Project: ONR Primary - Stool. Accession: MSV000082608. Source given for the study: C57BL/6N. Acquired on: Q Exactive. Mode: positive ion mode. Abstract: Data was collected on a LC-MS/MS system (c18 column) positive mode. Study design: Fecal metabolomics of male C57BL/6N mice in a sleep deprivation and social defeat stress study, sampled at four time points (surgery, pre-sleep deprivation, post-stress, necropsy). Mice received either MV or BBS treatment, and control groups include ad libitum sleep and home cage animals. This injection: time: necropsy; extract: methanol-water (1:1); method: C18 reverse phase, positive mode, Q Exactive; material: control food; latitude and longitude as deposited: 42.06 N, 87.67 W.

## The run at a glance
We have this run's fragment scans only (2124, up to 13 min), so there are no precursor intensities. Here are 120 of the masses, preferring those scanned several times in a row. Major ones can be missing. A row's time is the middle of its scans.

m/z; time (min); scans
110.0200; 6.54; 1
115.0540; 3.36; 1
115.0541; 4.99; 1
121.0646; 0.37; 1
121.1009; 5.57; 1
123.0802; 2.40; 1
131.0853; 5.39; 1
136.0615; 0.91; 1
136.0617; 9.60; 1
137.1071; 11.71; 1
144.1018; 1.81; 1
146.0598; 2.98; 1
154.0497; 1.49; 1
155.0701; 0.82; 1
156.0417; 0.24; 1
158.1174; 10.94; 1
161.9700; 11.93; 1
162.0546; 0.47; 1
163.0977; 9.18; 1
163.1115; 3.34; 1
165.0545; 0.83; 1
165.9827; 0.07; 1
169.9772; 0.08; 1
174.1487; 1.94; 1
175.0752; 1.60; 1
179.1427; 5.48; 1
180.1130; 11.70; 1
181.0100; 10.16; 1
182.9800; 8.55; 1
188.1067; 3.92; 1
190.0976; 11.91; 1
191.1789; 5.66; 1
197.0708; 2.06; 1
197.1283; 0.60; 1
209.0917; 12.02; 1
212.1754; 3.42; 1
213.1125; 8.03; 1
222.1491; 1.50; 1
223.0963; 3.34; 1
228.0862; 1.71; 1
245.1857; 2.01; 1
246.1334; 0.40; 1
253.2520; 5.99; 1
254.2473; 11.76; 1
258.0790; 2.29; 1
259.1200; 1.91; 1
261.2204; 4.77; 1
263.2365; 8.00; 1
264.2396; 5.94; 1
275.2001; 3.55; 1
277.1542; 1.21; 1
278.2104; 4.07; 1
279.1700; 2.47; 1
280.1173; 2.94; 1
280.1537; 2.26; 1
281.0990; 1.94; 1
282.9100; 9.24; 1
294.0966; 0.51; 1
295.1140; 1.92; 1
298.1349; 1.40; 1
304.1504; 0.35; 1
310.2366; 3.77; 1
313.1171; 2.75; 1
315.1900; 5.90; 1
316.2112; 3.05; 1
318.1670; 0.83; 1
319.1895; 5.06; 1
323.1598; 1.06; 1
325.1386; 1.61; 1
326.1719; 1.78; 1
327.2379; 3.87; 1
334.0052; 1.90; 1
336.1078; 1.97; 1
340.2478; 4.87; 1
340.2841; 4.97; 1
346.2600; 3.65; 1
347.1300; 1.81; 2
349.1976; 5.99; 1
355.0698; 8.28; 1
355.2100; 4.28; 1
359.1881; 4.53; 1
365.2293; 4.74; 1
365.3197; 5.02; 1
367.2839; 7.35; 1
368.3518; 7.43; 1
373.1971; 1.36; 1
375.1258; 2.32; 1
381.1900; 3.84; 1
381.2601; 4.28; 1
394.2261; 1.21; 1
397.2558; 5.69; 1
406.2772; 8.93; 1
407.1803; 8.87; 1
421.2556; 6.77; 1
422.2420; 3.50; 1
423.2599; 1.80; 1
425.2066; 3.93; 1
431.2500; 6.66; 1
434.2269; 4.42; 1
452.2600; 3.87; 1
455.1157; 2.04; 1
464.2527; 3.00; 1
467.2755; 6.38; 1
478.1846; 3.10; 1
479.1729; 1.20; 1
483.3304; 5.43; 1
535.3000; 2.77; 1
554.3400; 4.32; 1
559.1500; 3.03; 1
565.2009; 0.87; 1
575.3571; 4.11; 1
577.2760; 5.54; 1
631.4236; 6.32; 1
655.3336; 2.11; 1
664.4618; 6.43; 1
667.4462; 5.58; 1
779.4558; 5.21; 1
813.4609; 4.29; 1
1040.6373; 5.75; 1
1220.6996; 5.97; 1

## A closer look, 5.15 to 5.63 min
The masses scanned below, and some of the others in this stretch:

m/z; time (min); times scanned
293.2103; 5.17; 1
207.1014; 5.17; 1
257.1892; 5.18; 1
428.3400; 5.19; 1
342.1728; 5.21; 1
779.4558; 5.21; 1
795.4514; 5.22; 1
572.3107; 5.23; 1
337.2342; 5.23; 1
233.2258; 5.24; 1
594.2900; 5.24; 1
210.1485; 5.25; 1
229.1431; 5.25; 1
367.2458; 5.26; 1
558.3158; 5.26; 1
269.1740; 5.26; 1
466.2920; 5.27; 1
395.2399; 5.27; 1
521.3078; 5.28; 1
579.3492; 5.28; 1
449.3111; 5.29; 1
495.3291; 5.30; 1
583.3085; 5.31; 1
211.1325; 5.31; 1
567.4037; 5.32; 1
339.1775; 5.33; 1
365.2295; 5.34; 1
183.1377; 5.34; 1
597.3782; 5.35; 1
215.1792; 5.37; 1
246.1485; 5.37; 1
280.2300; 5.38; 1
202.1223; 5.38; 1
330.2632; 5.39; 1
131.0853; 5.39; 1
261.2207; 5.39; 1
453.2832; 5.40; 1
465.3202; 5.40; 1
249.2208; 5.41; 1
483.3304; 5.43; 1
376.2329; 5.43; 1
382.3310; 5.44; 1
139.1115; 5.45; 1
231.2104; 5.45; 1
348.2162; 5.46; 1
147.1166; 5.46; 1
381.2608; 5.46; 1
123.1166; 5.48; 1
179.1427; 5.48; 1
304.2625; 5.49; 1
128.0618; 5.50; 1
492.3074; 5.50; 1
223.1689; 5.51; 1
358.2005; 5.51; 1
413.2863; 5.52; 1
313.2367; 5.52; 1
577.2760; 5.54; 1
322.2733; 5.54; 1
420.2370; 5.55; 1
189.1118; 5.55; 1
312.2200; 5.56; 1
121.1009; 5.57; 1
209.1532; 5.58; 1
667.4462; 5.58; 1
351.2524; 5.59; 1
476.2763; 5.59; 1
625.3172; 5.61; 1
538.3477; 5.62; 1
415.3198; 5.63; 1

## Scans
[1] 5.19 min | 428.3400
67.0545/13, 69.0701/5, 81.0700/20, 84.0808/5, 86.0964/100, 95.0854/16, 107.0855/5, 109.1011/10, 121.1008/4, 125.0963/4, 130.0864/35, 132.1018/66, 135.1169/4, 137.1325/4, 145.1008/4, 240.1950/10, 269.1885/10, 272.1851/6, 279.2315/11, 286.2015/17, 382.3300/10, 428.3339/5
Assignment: Small ions: 132.1018 C6H14NO2+, 130.0864 C6H12NO2+, 109.1011 C8H13+, 107.0855 C8H11+, 95.0854 C7H11+, 86.0964 C5H12N+, 84.0808 C5H10N+, 81.0700 C6H9+, 67.0545 C5H7+.

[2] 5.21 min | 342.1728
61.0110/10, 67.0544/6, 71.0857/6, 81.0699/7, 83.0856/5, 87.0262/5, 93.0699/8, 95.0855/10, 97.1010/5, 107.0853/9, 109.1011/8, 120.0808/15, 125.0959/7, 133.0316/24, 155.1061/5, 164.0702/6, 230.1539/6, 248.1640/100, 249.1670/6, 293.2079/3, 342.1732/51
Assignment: Tentative composition C17H28NO4S+.
Fragment ions:
  61.0110 C2H5S+
  67.0544 C5H7+
  71.0857 C5H11+
  81.0699 C6H9+
  83.0856 C6H11+
  87.0262 C4H7S+
  93.0699 C7H9+
  95.0855 C7H11+
  97.1010 C7H13+
  107.0853 C8H11+
  109.1011 C8H13+
  120.0808 C8H10N+
  125.0959 C8H13O+
  133.0316 C5H9O2S+
  155.1061 C9H15O2+ (C8H13NO2S lost)
  164.0702 C9H10NO2+ (C8H18O2S lost)
  230.1539 C15H20NO+
  248.1640 C15H22NO2+ (C2H6O2S lost)
  342.1732 precursor

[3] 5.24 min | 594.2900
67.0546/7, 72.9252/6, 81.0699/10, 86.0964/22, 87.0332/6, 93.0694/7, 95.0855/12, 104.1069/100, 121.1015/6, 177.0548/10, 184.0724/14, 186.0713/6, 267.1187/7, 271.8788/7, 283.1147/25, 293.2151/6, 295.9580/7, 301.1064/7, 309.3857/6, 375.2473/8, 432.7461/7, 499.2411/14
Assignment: Small ions: 121.1015 C9H13+, 104.1069 C5H14NO+, 95.0855 C7H11+, 93.0694 C7H9+, 86.0964 C5H12N+, 81.0699 C6H9+, 67.0546 C5H7+.

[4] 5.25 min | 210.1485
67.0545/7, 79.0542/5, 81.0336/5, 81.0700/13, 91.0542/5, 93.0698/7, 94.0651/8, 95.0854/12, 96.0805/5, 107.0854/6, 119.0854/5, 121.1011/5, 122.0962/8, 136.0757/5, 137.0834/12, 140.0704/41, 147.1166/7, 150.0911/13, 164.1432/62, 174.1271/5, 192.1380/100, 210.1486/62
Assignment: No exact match. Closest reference: 2-(6-hydroxy-6-methyloctyl)-2H-furan-5-one, CCC(C)(O)CCCCCC1C=CC(=O)O1 ([M+H-H2O]+ 209.1536), shifted by +0.9952 (+N -CH). That gives C12H20NO2+. Treat the relationship as a lead only.
Fragment ions:
  67.0545 C5H7+ (C7H13NO2 lost)
  79.0542 C6H7+ (C6H13NO2 lost)
  81.0700 C6H9+ (C6H11NO2 lost)
  91.0542 C7H7+ (C5H13NO2 lost)
  93.0698 C7H9+ (C5H11NO2 lost)
  94.0651 C6H8N+ (C6H12O2 lost)
  95.0854 C7H11+ (C5H9NO2 lost)
  96.0805 C6H10N+ (C6H10O2 lost)
  107.0854 C8H11+ (C4H9NO2 lost)
  119.0854 C9H11+ (C3H9NO2 lost)
  121.1011 C9H13+ (C3H7NO2 lost)
  122.0962 C8H12N+ (C4H8O2 lost)
  136.0757 C8H10NO+ (C4H10O lost)
  140.0704 C7H10NO2+ (C5H10 lost)
  147.1166 C11H15+ (CH5NO2 lost)
  150.0911 C9H12NO+ (C3H8O lost)
  164.1432 C11H18N+ (CH2O2 lost)
  174.1271 C12H16N+ (2 H2O lost)
  192.1380 C12H18NO+ (H2O lost)
  210.1486 precursor

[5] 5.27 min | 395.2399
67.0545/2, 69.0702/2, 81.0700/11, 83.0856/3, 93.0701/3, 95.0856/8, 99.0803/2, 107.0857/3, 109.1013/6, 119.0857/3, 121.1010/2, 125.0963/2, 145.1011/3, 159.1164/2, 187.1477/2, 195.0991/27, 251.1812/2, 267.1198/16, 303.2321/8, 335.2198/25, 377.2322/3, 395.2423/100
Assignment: Ion C20H36NaO6+, likely [M+Na]+ of C20H36O6; structure open.
Fragment ions:
  67.0545 C5H7+
  69.0702 C5H9+
  81.0700 C6H9+
  83.0856 C6H11+
  93.0701 C7H9+
  95.0856 C7H11+
  99.0803 C6H11O+
  107.0857 C8H11+
  109.1013 C8H13+
  119.0857 C9H11+
  121.1010 C9H13+
  125.0963 C8H13O+
  145.1011 C11H13+
  159.1164 C12H15+
  187.1477 C14H19+
  195.0991 C9H16NaO3+
  267.1198 C12H20NaO5+ (C8H16O lost)
  303.2321 C20H31O2+
  335.2198 C18H32NaO4+ (C2H4O2 lost)
  395.2423 precursor

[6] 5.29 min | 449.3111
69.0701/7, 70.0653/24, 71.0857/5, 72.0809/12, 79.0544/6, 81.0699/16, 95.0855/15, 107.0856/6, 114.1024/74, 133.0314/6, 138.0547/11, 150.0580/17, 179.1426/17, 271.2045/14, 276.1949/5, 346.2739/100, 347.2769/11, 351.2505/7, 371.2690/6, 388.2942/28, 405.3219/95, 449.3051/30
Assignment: Losses from the precursor: CO2 to 405.3219. Candidate ion formulas, none certain: C24H41N4O4+ 0.51. Top candidate: [M+H]+ of C24H40N4O4. Under C24H41N4O4+: fragments: 405.3219 C23H41N4O2+, 388.2942 C23H38N3O2+, 371.2690 C23H35N2O2+, 346.2739 C22H36NO2+, 276.1949 C17H26NO2+, 271.2045 C19H27O+, 179.1426 C12H19O+, 138.0547 C7H8NO2+, 114.1024 C5H12N3+, 107.0856 C8H11+, 95.0855 C7H11+, 81.0699 C6H9+, 79.0544 C6H7+, 72.0809 C4H10N+, 71.0857 C5H11+, 70.0653 C4H8N+, 69.0701 C5H9+.

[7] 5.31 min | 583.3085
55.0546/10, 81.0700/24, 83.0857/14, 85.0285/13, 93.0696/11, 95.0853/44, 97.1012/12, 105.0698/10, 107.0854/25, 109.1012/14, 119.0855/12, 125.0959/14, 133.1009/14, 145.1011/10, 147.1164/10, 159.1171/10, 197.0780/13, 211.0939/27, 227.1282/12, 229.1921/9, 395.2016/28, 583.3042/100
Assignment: Small ions: 159.1171 C12H15+, 147.1164 C11H15+, 145.1011 C11H13+, 133.1009 C10H13+, 125.0959 C8H13O+, 119.0855 C9H11+, 109.1012 C8H13+, 107.0854 C8H11+, 105.0698 C8H9+, 97.1012 C7H13+, 95.0853 C7H11+, 93.0696 C7H9+, 85.0285 C4H5O2+, 83.0857 C6H11+, 81.0700 C6H9+, 55.0546 C4H7+.

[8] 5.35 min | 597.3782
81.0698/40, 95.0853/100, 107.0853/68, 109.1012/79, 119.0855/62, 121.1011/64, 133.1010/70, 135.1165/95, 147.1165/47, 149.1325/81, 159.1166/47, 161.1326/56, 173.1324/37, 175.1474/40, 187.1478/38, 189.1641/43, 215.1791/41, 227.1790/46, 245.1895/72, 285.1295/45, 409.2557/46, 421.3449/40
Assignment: Composition C36H53O7+; not identified further.
Fragment ions:
  81.0698 C6H9+
  95.0853 C7H11+
  107.0853 C8H11+
  109.1012 C8H13+
  119.0855 C9H11+
  121.1011 C9H13+
  133.1010 C10H13+
  135.1165 C10H15+
  147.1165 C11H15+
  149.1325 C11H17+
  159.1166 C12H15+
  161.1326 C12H17+
  173.1324 C13H17+
  175.1474 C13H19+
  187.1478 C14H19+
  189.1641 C14H21+
  215.1791 C16H23+
  227.1790 C17H23+
  245.1895 C17H25O+
  421.3449 C30H45O+ (C6H8O6 lost)

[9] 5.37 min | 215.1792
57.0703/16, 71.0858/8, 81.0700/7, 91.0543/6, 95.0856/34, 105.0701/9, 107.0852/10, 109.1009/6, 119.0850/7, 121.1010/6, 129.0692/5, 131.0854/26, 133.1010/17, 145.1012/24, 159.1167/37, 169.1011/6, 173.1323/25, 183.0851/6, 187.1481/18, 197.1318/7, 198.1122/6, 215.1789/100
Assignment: Composition C16H23+; not identified further.
Fragment ions:
  57.0703 C4H9+ (C12H14 lost)
  71.0858 C5H11+ (C11H12 lost)
  81.0700 C6H9+ (C10H14 lost)
  91.0543 C7H7+ (C9H16 lost)
  95.0856 C7H11+ (C9H12 lost)
  105.0701 C8H9+ (C8H14 lost)
  107.0852 C8H11+ (C8H12 lost)
  109.1009 C8H13+ (C8H10 lost)
  119.0850 C9H11+ (C7H12 lost)
  121.1010 C9H13+ (C7H10 lost)
  129.0692 C10H9+ (C6H14 lost)
  131.0854 C10H11+ (C6H12 lost)
  133.1010 C10H13+ (C6H10 lost)
  145.1012 C11H13+ (C5H10 lost)
  159.1167 C12H15+ (C4H8 lost)
  173.1323 C13H17+ (C3H6 lost)
  187.1481 C14H19+ (C2H4 lost)
  215.1789 precursor

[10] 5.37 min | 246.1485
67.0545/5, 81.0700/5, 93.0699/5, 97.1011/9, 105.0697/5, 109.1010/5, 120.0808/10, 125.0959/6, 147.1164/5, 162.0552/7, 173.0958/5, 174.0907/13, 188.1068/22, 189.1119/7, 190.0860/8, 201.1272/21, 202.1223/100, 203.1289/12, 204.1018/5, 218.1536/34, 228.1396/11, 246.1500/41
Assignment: Composition C15H20NO2+; not identified further.
Fragment ions:
  67.0545 C5H7+ (C10H13NO2 lost)
  81.0700 C6H9+ (C9H11NO2 lost)
  93.0699 C7H9+ (C8H11NO2 lost)
  97.1011 C7H13+ (C8H7NO2 lost)
  105.0697 C8H9+ (C7H11NO2 lost)
  109.1010 C8H13+ (C7H7NO2 lost)
  120.0808 C8H10N+ (C7H10O2 lost)
  125.0959 C8H13O+ (C7H7NO lost)
  147.1164 C11H15+ (C4H5NO2 lost)
  162.0552 C9H8NO2+ (C6H12 lost)
  173.0958 C12H13O+ (C3H7NO lost)
  174.0907 C11H12NO+ (C4H8O lost)
  188.1068 C12H14NO+ (C3H6O lost)
  190.0860 C11H12NO2+ (C4H8 lost)
  201.1272 C14H17O+ (CH3NO lost)
  202.1223 C13H16NO+ (C2H4O lost)
  204.1018 C12H14NO2+ (C3H6 lost)
  218.1536 C14H20NO+ (CO lost)
  246.1500 precursor

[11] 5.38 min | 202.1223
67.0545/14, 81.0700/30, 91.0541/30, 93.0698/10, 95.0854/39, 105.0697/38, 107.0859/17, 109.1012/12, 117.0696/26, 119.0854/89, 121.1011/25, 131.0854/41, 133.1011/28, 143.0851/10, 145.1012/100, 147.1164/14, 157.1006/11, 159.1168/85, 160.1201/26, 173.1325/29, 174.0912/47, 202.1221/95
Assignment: Composition C13H16NO+; not identified further.
Ranked candidates for C13H15NO [M+H]+:
  1-(2-isocyanatopropan-2-yl)-3-prop-1-en-2-ylbenzene, C=C(C)c1cccc(C(C)(C)N=C=O)c1: 18%
  other: 82%
Fragment ions:
  67.0545 C5H7+ (C8H9NO lost)
  81.0700 C6H9+ (C7H7NO lost)
  91.0541 C7H7+ (C6H9NO lost)
  93.0698 C7H9+ (C6H7NO lost)
  95.0854 C7H11+ (C6H5NO lost)
  105.0697 C8H9+ (C5H7NO lost)
  107.0859 C8H11+ (C5H5NO lost)
  109.1012 C8H13+ (C5H3NO lost)
  117.0696 C9H9+ (C4H7NO lost)
  119.0854 C9H11+ (C4H5NO lost)
  121.1011 C9H13+ (C4H3NO lost)
  131.0854 C10H11+ (C3H5NO lost)
  133.1011 C10H13+ (C3H3NO lost)
  143.0851 C11H11+ (C2H5NO lost)
  145.1012 C11H13+ (C2H3NO lost)
  147.1164 C11H15+ (C2HNO lost)
  157.1006 C12H13+ (CH3NO lost)
  159.1168 C12H15+ (HNCO lost)
  174.0912 C11H12NO+ (C2H4 lost)
  202.1221 precursor

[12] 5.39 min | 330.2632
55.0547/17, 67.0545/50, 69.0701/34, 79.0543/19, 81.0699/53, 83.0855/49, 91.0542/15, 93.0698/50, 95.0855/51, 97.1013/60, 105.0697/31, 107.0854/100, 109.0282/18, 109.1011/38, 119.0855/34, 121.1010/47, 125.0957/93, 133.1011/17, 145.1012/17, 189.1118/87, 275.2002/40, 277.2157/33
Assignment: Ion C18H36NO4+, likely [M+NH4]+ of C18H32O4; structure open.
Fragment ions:
  55.0547 C4H7+
  67.0545 C5H7+
  69.0701 C5H9+
  79.0543 C6H7+
  81.0699 C6H9+
  83.0855 C6H11+
  91.0542 C7H7+
  93.0698 C7H9+
  95.0855 C7H11+
  97.1013 C7H13+
  105.0697 C8H9+
  107.0854 C8H11+
  109.0282 C6H5O2+
  109.1011 C8H13+
  119.0855 C9H11+
  121.1010 C9H13+
  125.0957 C8H13O+
  133.1011 C10H13+
  145.1012 C11H13+
  189.1118 C9H17O4+ (C9H19N lost)
  277.2157 C18H29O2+ (2 H2O + NH3 lost)

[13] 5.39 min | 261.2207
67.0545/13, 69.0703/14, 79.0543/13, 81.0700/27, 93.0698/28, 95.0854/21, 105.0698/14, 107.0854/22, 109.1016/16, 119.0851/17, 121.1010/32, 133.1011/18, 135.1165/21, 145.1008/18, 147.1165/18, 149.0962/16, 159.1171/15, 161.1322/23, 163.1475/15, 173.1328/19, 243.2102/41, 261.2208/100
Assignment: Composition C18H29O+; not identified further. Class: Fatty Acyls.
Fragment ions:
  67.0545 C5H7+ (C13H22O lost)
  69.0703 C5H9+ (C13H20O lost)
  79.0543 C6H7+ (C12H22O lost)
  81.0700 C6H9+ (C12H20O lost)
  93.0698 C7H9+ (C11H20O lost)
  95.0854 C7H11+ (C11H18O lost)
  105.0698 C8H9+ (C10H20O lost)
  107.0854 C8H11+ (C10H18O lost)
  109.1016 C8H13+ (C10H16O lost)
  119.0851 C9H11+ (C9H18O lost)
  121.1010 C9H13+ (C9H16O lost)
  133.1011 C10H13+ (C8H16O lost)
  135.1165 C10H15+ (C8H14O lost)
  145.1008 C11H13+ (C7H16O lost)
  147.1165 C11H15+ (C7H14O lost)
  149.0962 C10H13O+ (C8H16 lost)
  159.1171 C12H15+ (C6H14O lost)
  161.1322 C12H17+ (C6H12O lost)
  163.1475 C12H19+ (C6H10O lost)
  173.1328 C13H17+ (C5H12O lost)
  243.2102 C18H27+ (H2O lost)
  261.2208 precursor

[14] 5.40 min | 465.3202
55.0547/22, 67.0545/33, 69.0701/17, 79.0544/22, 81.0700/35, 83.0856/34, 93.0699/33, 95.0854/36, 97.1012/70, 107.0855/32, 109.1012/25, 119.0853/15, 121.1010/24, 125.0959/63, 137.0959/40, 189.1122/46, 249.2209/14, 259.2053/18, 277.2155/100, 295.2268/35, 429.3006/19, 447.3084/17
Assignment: Level 4: C27H45O6+.
Fragment ions:
  55.0547 C4H7+
  67.0545 C5H7+
  69.0701 C5H9+
  79.0544 C6H7+
  81.0700 C6H9+
  83.0856 C6H11+
  93.0699 C7H9+
  95.0854 C7H11+
  97.1012 C7H13+
  107.0855 C8H11+
  109.1012 C8H13+
  119.0853 C9H11+
  121.1010 C9H13+
  125.0959 C8H13O+
  137.0959 C9H13O+
  189.1122 C9H17O4+
  249.2209 C17H29O+
  259.2053 C18H27O+
  277.2155 C18H29O2+ (C9H16O4 lost)
  295.2268 C18H31O3+ (C9H14O3 lost)
  429.3006 C27H41O4+ (2 H2O lost)
  447.3084 C27H43O5+ (H2O lost)

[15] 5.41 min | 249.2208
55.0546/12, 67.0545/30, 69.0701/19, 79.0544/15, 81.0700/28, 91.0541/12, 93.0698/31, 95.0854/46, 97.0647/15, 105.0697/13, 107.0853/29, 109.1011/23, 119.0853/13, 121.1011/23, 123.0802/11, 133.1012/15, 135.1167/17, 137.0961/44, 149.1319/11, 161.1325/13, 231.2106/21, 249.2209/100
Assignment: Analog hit: b-Caryophyllene oxide | C=C1CCC2OC2(C)CCC2C1CC2(C)C | [M+H]+ | delta +28.0313 | +C2H4. Formula C17H28O, [M+H]+. Treat the relationship as a lead only.
Fragment ions:
  55.0546 C4H7+ (C13H22O lost)
  67.0545 C5H7+ (C12H22O lost)
  69.0701 C5H9+ (C12H20O lost)
  79.0544 C6H7+ (C11H22O lost)
  81.0700 C6H9+ (C11H20O lost)
  91.0541 C7H7+ (C10H22O lost)
  93.0698 C7H9+ (C10H20O lost)
  95.0854 C7H11+ (C10H18O lost)
  97.0647 C6H9O+ (C11H20 lost)
  105.0697 C8H9+ (C9H20O lost)
  107.0853 C8H11+ (C9H18O lost)
  109.1011 C8H13+ (C9H16O lost)
  119.0853 C9H11+ (C8H18O lost)
  121.1011 C9H13+ (C8H16O lost)
  123.0802 C8H11O+ (C9H18 lost)
  133.1012 C10H13+ (C7H16O lost)
  135.1167 C10H15+ (C7H14O lost)
  137.0961 C9H13O+ (C8H16 lost)
  149.1319 C11H17+ (C6H12O lost)
  161.1325 C12H17+ (C5H12O lost)
  231.2106 C17H27+ (H2O lost)
  249.2209 precursor

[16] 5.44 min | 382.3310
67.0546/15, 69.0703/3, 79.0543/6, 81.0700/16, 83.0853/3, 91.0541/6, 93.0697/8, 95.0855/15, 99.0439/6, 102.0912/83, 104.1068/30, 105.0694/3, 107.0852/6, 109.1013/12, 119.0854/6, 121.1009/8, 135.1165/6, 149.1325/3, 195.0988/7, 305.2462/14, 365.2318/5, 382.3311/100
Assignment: Composition C23H44NO3+; not identified further. Class: Fatty Acyls.
Fragment ions:
  67.0546 C5H7+
  79.0543 C6H7+
  81.0700 C6H9+
  91.0541 C7H7+
  93.0697 C7H9+
  95.0855 C7H11+
  99.0439 C5H7O2+
  102.0912 C5H12NO+
  104.1068 C5H14NO+
  107.0852 C8H11+
  109.1013 C8H13+
  119.0854 C9H11+
  121.1009 C9H13+
  135.1165 C10H15+
  305.2462 C20H33O2+
  382.3311 precursor

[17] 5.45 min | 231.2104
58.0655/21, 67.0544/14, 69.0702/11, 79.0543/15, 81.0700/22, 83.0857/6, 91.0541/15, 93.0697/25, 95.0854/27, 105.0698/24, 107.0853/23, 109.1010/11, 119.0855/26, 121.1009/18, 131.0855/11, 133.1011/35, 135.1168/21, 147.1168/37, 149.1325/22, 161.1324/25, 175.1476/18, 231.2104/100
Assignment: Appears at about the same time as scan 15, and together they fit one molecule, C17H28O, as [M+H]+ there and [M+H-H2O]+ here. The ion is then C17H27+.
Fragment ions:
  67.0544 C5H7+ (C12H20 lost)
  69.0702 C5H9+ (C12H18 lost)
  79.0543 C6H7+ (C11H20 lost)
  81.0700 C6H9+ (C11H18 lost)
  83.0857 C6H11+ (C11H16 lost)
  91.0541 C7H7+ (C10H20 lost)
  93.0697 C7H9+ (C10H18 lost)
  95.0854 C7H11+ (C10H16 lost)
  105.0698 C8H9+ (C9H18 lost)
  107.0853 C8H11+ (C9H16 lost)
  109.1010 C8H13+ (C9H14 lost)
  119.0855 C9H11+ (C8H16 lost)
  121.1009 C9H13+ (C8H14 lost)
  131.0855 C10H11+ (C7H16 lost)
  133.1011 C10H13+ (C7H14 lost)
  135.1168 C10H15+ (C7H12 lost)
  147.1168 C11H15+ (C6H12 lost)
  149.1325 C11H17+ (C6H10 lost)
  161.1324 C12H17+ (C5H10 lost)
  175.1476 C13H19+ (C4H8 lost)
  231.2104 precursor

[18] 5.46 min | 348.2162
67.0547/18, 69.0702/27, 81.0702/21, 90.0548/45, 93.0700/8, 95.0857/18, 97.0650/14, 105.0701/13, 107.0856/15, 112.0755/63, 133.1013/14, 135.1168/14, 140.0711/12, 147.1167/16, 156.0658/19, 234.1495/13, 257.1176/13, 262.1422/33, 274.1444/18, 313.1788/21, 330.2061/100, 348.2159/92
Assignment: Tentative composition C20H30NO4+.
Fragment ions:
  67.0547 C5H7+
  69.0702 C5H9+
  81.0702 C6H9+
  90.0548 C3H8NO2+
  93.0700 C7H9+
  95.0857 C7H11+
  97.0650 C6H9O+
  105.0701 C8H9+
  107.0856 C8H11+
  112.0755 C6H10NO+
  133.1013 C10H13+
  135.1168 C10H15+
  140.0711 C7H10NO2+
  147.1167 C11H15+
  156.0658 C7H10NO3+ (C13H20O lost)
  234.1495 C14H20NO2+ (C6H10O2 lost)
  274.1444 C16H20NO3+ (C4H10O lost)
  313.1788 C20H25O3+ (H2O + NH3 lost)
  330.2061 C20H28NO3+ (H2O lost)
  348.2159 precursor

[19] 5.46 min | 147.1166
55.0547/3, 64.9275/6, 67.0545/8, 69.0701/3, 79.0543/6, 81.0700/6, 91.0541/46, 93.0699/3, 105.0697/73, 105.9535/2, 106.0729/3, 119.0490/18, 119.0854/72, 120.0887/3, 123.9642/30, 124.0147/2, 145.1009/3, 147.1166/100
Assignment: Composition C11H15+; not identified further.
Fragment ions:
  55.0547 C4H7+ (C7H8 lost)
  67.0545 C5H7+ (C6H8 lost)
  69.0701 C5H9+ (C6H6 lost)
  79.0543 C6H7+ (C5H8 lost)
  81.0700 C6H9+ (C5H6 lost)
  91.0541 C7H7+ (C4H8 lost)
  93.0699 C7H9+ (C4H6 lost)
  105.0697 C8H9+ (C3H6 lost)
  119.0854 C9H11+ (C2H4 lost)
  147.1166 precursor

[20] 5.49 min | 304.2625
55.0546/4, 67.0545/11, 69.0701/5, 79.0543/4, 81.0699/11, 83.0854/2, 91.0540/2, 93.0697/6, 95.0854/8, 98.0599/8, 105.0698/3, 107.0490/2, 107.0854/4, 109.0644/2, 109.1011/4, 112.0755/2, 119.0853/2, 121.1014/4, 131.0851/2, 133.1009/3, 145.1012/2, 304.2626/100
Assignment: Tentative composition C20H34NO+.
Ranked candidates for C20H33NO [M+H]+:
  CCC=CCC=CCC=CCCCCCCCC1=NCCO1 (in silico): 12%
  other: 88%
Fragment ions:
  55.0546 C4H7+
  67.0545 C5H7+
  69.0701 C5H9+
  79.0543 C6H7+
  81.0699 C6H9+
  83.0854 C6H11+
  91.0540 C7H7+
  93.0697 C7H9+
  95.0854 C7H11+
  98.0599 C5H8NO+
  105.0698 C8H9+ (C12H25NO lost)
  107.0490 C7H7O+ (C13H27N lost)
  107.0854 C8H11+ (C12H23NO lost)
  109.0644 C7H9O+ (C13H25N lost)
  109.1011 C8H13+ (C12H21NO lost)
  112.0755 C6H10NO+ (C14H24 lost)
  119.0853 C9H11+ (C11H23NO lost)
  121.1014 C9H13+ (C11H21NO lost)
  131.0851 C10H11+ (C10H23NO lost)
  133.1009 C10H13+ (C10H21NO lost)
  145.1012 C11H13+ (C9H21NO lost)
  304.2626 precursor

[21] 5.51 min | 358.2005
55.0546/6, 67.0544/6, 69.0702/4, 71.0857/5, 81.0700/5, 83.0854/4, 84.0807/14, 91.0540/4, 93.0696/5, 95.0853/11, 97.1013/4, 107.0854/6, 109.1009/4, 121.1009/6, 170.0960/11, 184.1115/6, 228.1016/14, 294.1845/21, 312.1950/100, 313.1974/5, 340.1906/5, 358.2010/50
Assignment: Composition C21H28NO4+; not identified further.
Fragment ions:
  55.0546 C4H7+
  67.0544 C5H7+
  71.0857 C5H11+
  81.0700 C6H9+
  84.0807 C5H10N+
  91.0540 C7H7+
  93.0696 C7H9+
  95.0853 C7H11+
  107.0854 C8H11+
  121.1009 C9H13+
  170.0960 C12H12N+ (C9H16O4 lost)
  184.1115 C13H14N+ (C8H14O4 lost)
  228.1016 C14H14NO2+ (C7H14O2 lost)
  294.1845 C20H24NO+ (CH2O2 + H2O lost)
  312.1950 C20H26NO2+ (CH2O2 lost)
  340.1906 C21H26NO3+ (H2O lost)
  358.2010 precursor

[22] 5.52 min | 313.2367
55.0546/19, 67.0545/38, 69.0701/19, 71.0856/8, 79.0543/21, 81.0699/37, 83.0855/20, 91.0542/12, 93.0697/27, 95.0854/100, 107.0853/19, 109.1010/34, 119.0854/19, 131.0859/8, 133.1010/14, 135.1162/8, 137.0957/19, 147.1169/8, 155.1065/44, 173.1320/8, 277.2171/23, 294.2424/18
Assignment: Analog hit: FA 18:1;O2 | [M+H]+ | delta -2.0157 | -H2. Ion C18H33O4+, neutral C18H32O4. Suggests two fewer hydrogens (one more ring or double bond). Treat the relationship as a lead only.
Fragment ions:
  55.0546 C4H7+
  67.0545 C5H7+
  69.0701 C5H9+
  71.0856 C5H11+
  79.0543 C6H7+
  81.0699 C6H9+
  83.0855 C6H11+
  91.0542 C7H7+
  93.0697 C7H9+
  95.0854 C7H11+
  107.0853 C8H11+
  109.1010 C8H13+
  119.0854 C9H11+
  131.0859 C10H11+
  133.1010 C10H13+
  135.1162 C10H15+ (C8H18O4 lost)
  137.0957 C9H13O+ (C9H20O3 lost)
  147.1169 C11H15+

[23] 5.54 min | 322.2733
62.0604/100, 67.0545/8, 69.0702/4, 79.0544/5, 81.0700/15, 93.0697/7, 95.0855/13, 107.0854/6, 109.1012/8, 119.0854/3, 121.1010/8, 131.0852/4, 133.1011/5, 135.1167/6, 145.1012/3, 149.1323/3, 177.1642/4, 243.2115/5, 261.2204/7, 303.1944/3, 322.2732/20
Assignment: Tentatively the lipid NAE 18:3 (C20H35NO2, [M+H]+).
Fragment ions:
  62.0604 C2H8NO+
  67.0545 C5H7+
  69.0702 C5H9+
  79.0544 C6H7+
  81.0700 C6H9+
  93.0697 C7H9+
  95.0855 C7H11+
  107.0854 C8H11+
  109.1012 C8H13+
  121.1010 C9H13+
  131.0852 C10H11+
  133.1011 C10H13+ (C10H23NO2 lost)
  135.1167 C10H15+ (C10H21NO2 lost)
  261.2204 C18H29O+ (C2H7NO lost)
  322.2732 precursor

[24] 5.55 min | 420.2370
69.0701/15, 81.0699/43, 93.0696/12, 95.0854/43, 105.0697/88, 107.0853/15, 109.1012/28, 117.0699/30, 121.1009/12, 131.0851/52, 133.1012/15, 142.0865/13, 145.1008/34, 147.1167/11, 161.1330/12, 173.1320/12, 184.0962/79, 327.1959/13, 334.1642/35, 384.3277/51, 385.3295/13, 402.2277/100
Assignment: Ion C23H34NO6+, likely [M+H]+ of C23H33NO6; structure open.
Fragment ions:
  69.0701 C5H9+
  81.0699 C6H9+
  93.0696 C7H9+
  95.0854 C7H11+
  105.0697 C8H9+
  107.0853 C8H11+
  109.1012 C8H13+
  117.0699 C9H9+
  121.1009 C9H13+
  131.0851 C10H11+
  133.1012 C10H13+
  142.0865 C7H12NO2+
  145.1008 C11H13+
  147.1167 C11H15+
  161.1330 C12H17+
  173.1320 C13H17+
  184.0962 C9H14NO3+
  327.1959 C21H27O3+ (C2H7NO3 lost)
  334.1642 C18H24NO5+ (C5H10O lost)
  402.2277 C23H32NO5+ (H2O lost)

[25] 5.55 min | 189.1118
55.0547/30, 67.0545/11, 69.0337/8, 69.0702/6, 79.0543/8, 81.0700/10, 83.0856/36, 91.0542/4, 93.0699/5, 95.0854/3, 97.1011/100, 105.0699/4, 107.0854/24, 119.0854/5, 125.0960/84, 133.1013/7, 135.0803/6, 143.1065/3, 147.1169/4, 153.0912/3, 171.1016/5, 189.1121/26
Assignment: Composition C9H17O4+; not identified further. Class: Fatty Acyls.
Fragment ions:
  55.0547 C4H7+ (C5H10O4 lost)
  67.0545 C5H7+ (C4H10O4 lost)
  69.0337 C4H5O+ (C5H12O3 lost)
  69.0702 C5H9+ (C4H8O4 lost)
  79.0543 C6H7+
  81.0700 C6H9+ (C3H8O4 lost)
  83.0856 C6H11+ (C3H6O4 lost)
  93.0699 C7H9+
  97.1011 C7H13+ (C2H4O4 lost)
  105.0699 C8H9+
  107.0854 C8H11+
  125.0960 C8H13O+ (CH2O2 + H2O lost)
  135.0803 C9H11O+ (3 H2O lost)
  171.1016 C9H15O3+ (H2O lost)
  189.1121 precursor

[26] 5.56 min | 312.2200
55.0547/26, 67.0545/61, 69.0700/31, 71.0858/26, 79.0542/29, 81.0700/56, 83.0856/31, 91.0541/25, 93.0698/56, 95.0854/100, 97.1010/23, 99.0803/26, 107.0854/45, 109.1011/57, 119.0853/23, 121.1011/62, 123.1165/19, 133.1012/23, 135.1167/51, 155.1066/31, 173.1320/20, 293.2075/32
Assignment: Small ions: 135.1167 C10H15+, 133.1012 C10H13+, 123.1165 C9H15+, 121.1011 C9H13+, 119.0853 C9H11+, 109.1011 C8H13+, 107.0854 C8H11+, 99.0803 C6H11O+, 97.1010 C7H13+, 95.0854 C7H11+, 93.0698 C7H9+, 91.0541 C7H7+, 83.0856 C6H11+, 81.0700 C6H9+, 79.0542 C6H7+, 71.0858 C5H11+, 69.0700 C5H9+, 67.0545 C5H7+, 55.0547 C4H7+.

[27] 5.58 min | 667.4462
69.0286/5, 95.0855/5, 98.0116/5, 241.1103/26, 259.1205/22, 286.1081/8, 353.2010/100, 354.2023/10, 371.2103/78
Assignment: Small ions: 95.0855 C7H11+. Candidate ion formulas, none certain: C43H59N2O4+ 0.20.

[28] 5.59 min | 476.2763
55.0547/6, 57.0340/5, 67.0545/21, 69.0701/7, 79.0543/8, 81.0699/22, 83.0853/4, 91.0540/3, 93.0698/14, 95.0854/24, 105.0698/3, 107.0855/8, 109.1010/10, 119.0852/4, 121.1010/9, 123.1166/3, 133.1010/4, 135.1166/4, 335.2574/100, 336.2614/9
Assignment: LPE 18:3, C23H42NO7P, [M+H]+; lysophosphatidylethanolamine by its class-specific fragments. Double-bond position and branching are not determined.
Fragment ions:
  55.0547 C4H7+
  57.0340 C3H5O+
  67.0545 C5H7+
  69.0701 C5H9+
  79.0543 C6H7+
  81.0699 C6H9+
  93.0698 C7H9+
  95.0854 C7H11+
  107.0855 C8H11+
  109.1010 C8H13+
  119.0852 C9H11+
  121.1010 C9H13+
  133.1010 C10H13+
  135.1166 C10H15+
  335.2574 C21H35O3+ (C2H8NO4P lost)

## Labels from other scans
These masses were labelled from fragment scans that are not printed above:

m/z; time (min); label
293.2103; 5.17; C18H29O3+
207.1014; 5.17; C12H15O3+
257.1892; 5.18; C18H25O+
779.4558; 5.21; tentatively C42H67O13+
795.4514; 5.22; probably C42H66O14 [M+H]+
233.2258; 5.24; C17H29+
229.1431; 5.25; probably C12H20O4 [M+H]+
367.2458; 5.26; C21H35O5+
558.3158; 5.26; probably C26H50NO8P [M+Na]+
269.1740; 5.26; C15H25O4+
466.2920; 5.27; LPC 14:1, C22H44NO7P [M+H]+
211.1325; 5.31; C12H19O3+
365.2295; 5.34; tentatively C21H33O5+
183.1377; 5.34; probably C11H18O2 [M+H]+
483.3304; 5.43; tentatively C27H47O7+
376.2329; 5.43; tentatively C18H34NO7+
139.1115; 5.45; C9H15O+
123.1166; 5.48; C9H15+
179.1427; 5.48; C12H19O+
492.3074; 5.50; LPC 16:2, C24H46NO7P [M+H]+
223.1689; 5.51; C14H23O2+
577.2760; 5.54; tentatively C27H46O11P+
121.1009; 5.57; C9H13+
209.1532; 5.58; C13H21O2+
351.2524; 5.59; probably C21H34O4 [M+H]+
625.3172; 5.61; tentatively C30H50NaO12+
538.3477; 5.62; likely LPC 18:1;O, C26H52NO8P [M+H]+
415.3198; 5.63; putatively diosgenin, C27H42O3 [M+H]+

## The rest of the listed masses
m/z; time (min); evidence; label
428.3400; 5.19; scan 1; not assigned
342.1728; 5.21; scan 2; tentatively C17H28NO4S+
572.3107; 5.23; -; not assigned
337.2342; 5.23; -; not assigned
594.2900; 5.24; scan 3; not assigned
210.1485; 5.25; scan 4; C12H20NO2+
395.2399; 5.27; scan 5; probably C20H36O6 [M+Na]+
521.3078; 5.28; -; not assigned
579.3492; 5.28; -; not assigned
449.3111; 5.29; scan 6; not assigned
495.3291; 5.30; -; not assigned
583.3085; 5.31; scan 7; not assigned
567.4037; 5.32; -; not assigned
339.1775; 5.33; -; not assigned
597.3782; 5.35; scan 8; C36H53O7+
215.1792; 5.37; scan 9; C16H23+
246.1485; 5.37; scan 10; C15H20NO2+
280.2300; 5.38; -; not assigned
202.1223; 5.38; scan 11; C13H16NO+
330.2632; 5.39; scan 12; probably C18H32O4 [M+NH4]+
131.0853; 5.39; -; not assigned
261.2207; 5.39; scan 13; C18H29O+
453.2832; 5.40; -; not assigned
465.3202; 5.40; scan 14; C27H45O6+
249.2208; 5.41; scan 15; probably C17H28O [M+H]+
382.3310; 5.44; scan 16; C23H44NO3+
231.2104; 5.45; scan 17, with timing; probably [M+H-H2O]+ of the molecule that gives 249.2208 (C17H28O)
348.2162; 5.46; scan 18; tentatively C20H30NO4+
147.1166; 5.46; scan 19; C11H15+
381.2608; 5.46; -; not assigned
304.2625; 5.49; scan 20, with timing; probably [M+H-H2O]+ of the molecule that gives 322.2733 (tentatively NAE 18:3)
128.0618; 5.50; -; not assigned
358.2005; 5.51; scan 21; C21H28NO4+
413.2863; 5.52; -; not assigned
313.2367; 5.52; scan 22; probably C18H32O4 [M+H]+
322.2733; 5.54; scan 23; tentatively NAE 18:3, C20H35NO2 [M+H]+
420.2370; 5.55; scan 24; probably C23H33NO6 [M+H]+
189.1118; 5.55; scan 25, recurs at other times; C9H17O4+ (perhaps background, or a peak's tail)
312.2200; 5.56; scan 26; not assigned
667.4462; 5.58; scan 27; not assigned
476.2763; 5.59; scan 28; LPE 18:3, C23H42NO7P [M+H]+

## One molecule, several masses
- At 5.41 min, 2 masses probably come from one molecule, C17H28O: 249.2208 [M+H]+ and 231.2104 [M+H-H2O]+.
- At 5.54 min, 2 masses probably come from one molecule, tentatively NAE 18:3 (C20H35NO2): 322.2733 [M+H]+ and 304.2625 [M+H-H2O]+.